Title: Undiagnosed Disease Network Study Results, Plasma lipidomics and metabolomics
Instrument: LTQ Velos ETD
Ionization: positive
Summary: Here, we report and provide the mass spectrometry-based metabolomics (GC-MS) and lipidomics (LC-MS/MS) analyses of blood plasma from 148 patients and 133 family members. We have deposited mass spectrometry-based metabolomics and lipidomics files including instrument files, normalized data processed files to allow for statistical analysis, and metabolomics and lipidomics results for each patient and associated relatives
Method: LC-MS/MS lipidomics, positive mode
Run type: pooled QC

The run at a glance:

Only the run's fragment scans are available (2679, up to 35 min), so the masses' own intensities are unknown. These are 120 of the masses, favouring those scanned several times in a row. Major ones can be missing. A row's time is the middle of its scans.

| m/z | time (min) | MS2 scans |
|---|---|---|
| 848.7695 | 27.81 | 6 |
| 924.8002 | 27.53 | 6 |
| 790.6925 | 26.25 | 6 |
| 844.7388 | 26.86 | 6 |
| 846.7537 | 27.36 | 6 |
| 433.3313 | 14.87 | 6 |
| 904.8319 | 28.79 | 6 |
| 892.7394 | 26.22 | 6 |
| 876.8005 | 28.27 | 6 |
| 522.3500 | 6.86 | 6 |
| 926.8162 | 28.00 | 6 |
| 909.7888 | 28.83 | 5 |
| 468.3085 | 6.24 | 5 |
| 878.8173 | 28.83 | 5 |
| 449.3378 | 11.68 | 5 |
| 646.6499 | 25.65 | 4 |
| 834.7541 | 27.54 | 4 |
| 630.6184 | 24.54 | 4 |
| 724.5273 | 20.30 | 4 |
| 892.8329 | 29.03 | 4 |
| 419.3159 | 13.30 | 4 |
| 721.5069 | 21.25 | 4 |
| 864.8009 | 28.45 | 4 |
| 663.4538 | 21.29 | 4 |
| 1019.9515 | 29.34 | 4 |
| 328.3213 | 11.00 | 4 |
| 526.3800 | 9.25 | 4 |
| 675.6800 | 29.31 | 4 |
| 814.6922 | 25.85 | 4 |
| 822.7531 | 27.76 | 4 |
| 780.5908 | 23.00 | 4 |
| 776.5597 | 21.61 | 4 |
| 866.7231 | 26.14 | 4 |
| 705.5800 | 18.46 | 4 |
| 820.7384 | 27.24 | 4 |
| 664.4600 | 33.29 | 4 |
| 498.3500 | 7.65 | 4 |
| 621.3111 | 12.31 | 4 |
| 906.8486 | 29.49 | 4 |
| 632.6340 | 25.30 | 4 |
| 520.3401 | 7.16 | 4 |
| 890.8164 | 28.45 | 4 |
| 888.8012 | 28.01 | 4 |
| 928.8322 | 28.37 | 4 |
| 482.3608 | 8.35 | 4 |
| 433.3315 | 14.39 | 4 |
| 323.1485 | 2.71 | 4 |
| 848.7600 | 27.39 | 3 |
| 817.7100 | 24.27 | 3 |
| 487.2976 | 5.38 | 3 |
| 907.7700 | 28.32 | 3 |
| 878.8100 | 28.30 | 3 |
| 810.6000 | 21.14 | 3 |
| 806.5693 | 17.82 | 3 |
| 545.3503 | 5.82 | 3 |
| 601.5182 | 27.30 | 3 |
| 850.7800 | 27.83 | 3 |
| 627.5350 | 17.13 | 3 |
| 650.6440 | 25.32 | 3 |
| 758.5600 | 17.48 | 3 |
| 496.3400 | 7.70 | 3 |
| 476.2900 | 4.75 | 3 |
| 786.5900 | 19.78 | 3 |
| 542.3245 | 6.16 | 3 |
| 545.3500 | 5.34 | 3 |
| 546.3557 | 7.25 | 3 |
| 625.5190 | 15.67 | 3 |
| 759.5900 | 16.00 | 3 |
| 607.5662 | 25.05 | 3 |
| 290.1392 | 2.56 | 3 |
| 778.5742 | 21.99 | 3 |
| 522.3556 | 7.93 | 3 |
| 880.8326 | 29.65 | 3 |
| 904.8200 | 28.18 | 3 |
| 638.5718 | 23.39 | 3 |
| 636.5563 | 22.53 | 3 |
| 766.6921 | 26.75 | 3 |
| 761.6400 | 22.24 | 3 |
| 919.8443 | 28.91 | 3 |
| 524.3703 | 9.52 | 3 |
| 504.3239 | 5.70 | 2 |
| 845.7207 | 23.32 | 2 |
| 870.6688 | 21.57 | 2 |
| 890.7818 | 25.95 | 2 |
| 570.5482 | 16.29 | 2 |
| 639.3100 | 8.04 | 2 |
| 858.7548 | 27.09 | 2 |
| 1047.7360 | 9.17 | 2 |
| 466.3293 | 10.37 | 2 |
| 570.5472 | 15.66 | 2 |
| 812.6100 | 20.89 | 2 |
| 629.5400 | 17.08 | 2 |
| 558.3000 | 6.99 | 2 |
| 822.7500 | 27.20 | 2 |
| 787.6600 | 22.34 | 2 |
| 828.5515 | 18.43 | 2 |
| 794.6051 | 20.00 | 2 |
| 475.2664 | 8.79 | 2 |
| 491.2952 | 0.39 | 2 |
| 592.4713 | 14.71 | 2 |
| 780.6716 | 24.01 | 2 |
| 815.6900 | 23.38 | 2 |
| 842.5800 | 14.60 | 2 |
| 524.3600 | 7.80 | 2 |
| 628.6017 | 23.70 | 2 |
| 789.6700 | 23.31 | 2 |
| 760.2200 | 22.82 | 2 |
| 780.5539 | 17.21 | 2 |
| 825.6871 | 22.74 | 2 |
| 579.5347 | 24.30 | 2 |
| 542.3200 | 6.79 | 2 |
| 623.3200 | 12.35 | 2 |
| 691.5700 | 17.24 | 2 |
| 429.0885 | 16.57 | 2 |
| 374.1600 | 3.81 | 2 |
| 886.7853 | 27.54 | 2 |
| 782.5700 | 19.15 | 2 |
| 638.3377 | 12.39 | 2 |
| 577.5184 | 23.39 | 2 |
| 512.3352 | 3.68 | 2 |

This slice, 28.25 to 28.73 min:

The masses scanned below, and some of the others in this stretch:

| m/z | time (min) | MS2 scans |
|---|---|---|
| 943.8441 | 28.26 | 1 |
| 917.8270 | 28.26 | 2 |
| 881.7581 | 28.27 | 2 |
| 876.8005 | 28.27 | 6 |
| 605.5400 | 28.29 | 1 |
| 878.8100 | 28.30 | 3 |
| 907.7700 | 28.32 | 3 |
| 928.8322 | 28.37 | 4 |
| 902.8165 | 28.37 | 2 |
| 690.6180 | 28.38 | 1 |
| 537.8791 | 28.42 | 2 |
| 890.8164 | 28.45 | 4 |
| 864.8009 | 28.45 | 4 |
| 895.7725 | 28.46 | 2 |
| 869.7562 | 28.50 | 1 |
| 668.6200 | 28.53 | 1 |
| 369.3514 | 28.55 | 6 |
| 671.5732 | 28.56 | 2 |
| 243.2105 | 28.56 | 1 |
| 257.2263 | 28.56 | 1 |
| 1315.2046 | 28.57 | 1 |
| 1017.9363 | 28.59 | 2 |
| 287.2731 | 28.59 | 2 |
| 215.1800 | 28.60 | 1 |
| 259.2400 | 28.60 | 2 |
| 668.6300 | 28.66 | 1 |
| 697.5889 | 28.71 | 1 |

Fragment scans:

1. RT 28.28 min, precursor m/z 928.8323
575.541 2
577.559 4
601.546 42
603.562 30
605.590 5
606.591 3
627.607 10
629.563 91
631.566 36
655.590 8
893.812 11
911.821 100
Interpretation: Peaks explained: 631.566 C41H75O4+, 627.607 C43H79O2+. Ion formula C59H110NO6+; adduct and structure open.

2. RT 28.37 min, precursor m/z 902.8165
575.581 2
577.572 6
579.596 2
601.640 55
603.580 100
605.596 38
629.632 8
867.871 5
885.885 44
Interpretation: Tentative composition C57H108NO6+.

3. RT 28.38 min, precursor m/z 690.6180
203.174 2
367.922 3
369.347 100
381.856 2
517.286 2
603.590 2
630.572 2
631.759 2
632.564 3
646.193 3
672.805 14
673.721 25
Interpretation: Tentative composition C47H80NO2+. Much of the strong signal is not assigned to this ion.

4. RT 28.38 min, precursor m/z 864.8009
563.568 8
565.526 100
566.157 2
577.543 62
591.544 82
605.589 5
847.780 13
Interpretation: Ion formula C54H106NO6+; adduct and structure open.

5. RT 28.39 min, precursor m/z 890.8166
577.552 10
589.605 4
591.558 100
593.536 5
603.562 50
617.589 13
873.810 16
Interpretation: Tentative composition C56H108NO6+. Estimated probability 0.74.

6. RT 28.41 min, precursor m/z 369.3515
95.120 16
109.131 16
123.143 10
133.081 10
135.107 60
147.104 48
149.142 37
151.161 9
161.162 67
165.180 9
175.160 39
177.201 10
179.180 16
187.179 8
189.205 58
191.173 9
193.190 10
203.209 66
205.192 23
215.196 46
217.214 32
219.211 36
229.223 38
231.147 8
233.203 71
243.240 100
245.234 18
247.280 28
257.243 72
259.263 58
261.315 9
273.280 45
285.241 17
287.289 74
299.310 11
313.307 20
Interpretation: Ion formula C27H45+; adduct and structure open. This scan alone may not settle the call. Much of the strong signal is not assigned to this ion.

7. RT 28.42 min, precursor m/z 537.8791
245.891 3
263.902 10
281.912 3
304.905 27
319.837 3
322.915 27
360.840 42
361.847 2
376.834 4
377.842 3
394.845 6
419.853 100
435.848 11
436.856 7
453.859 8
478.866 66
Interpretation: Reads as inorganic or metal-containing ion. Estimated probability 0.80.

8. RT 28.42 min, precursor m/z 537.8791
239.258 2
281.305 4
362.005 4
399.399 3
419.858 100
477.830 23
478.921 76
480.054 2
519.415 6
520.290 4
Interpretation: Reads as inorganic or metal-containing ion. This scan alone may not settle the call. Estimated probability 0.78.

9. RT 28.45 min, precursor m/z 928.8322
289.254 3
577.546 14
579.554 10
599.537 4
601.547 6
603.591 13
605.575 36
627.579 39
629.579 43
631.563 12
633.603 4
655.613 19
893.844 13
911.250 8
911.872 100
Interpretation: Tentative composition C59H110NO6+. This scan alone may not settle the call.

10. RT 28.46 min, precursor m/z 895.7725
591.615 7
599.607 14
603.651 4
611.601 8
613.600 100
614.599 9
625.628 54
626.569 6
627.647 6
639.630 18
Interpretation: Ion formula C56H104NaO6+; adduct and structure open. This scan alone may not settle the call.

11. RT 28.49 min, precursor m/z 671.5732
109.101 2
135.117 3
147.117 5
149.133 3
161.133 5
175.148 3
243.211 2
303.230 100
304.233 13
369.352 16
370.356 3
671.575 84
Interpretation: Fragments: 369.352 C27H45+, 303.230 C18H32NaO2+, 161.133 C12H17+, 147.117 C11H15+. A weak lead: CE 18:2, C45H76O2, [M+Na]+. Estimated probability 0.58.

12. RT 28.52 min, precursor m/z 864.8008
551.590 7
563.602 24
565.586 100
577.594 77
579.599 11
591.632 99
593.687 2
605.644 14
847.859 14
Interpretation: Ion formula C54H106NO6+; adduct and structure open. This scan alone may not settle the call. Estimated probability 0.97.

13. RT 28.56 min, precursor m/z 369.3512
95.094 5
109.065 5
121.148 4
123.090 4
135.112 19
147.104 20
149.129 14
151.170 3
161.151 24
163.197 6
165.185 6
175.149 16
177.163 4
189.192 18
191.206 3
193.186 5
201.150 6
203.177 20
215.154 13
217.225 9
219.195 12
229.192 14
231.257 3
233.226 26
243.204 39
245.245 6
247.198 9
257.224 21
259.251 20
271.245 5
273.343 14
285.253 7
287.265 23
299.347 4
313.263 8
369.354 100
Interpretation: By mass alone: 149.129 C6H17N2O2+, 109.065 C7H9O+.

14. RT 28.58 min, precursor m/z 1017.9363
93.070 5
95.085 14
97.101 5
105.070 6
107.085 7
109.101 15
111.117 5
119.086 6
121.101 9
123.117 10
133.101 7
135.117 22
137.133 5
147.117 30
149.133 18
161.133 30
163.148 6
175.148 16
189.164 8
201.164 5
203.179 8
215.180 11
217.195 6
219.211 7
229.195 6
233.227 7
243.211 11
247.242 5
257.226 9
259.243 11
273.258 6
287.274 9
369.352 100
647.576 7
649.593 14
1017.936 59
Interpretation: By mass alone: 161.133 C12H17+, 149.133 C11H17+, 147.117 C11H15+, 135.117 C10H15+, 109.101 C8H13+.

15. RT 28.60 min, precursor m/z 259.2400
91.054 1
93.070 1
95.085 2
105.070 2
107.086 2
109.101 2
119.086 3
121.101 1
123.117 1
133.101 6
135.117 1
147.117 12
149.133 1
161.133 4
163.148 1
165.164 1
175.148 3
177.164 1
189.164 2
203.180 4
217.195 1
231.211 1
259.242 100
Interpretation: By mass alone: 165.164 C12H21+, 123.117 C9H15+, 109.101 C8H13+, 105.070 C8H9+, 95.085 C7H11+.

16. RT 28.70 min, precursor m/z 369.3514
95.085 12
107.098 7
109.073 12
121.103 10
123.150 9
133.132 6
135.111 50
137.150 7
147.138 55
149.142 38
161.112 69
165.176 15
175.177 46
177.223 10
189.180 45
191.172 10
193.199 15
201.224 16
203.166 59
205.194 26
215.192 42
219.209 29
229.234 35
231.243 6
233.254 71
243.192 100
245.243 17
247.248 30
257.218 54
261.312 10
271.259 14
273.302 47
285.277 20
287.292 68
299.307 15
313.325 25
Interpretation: Ion formula C27H45+; adduct and structure open. This scan alone may not settle the call. Much of the strong signal is not assigned to this ion.

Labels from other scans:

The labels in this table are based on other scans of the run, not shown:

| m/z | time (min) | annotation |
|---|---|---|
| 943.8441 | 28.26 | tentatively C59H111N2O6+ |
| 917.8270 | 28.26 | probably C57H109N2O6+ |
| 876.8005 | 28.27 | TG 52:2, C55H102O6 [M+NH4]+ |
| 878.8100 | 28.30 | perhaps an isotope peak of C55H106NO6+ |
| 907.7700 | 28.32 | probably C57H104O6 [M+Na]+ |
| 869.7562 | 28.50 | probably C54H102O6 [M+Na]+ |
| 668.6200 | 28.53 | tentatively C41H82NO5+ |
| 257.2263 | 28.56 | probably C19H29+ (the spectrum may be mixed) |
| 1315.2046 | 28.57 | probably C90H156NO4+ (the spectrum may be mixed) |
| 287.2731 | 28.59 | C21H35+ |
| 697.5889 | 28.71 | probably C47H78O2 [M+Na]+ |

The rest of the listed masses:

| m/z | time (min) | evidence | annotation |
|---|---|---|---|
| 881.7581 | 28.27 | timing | probably [M+Na]+ of the molecule that gives 876.8005 (TG 52:2) |
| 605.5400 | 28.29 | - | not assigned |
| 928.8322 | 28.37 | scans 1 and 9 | probably C59H110NO6+ |
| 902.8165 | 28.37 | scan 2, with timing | probably [M+NH4]+ of the molecule that gives 907.7700 (C57H104O6) |
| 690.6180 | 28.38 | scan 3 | tentatively C47H80NO2+ (the spectrum may be mixed) |
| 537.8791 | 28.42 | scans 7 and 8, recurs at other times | probably an inorganic or metal-containing ion (perhaps background, or a peak's tail) |
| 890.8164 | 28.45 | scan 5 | tentatively C56H108NO6+ |
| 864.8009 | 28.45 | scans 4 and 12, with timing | probably [M+NH4]+ of the molecule that gives 869.7562 (C54H102O6) |
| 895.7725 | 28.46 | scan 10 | probably C56H104NaO6+ |
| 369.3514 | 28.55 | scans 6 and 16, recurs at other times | probably C27H45+ (the spectrum may be mixed) (perhaps background, or a peak's tail) |
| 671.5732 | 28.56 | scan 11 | tentatively CE 18:2, C45H76O2 [M+Na]+ |
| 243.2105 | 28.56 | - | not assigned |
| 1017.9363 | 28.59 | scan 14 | not assigned |
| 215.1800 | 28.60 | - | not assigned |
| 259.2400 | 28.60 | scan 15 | not assigned |
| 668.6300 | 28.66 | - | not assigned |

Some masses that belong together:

- At 28.27 min, 2 masses probably come from one molecule, TG 52:2 (C55H102O6): 876.8005 [M+NH4]+ and 881.7581 [M+Na]+.
- At 28.32 min, 2 masses probably come from one molecule, C57H104O6: 907.7700 [M+Na]+ and 902.8165 [M+NH4]+.
- At 28.50 min, 2 masses probably come from one molecule, C54H102O6: 869.7562 [M+Na]+ and 864.8009 [M+NH4]+.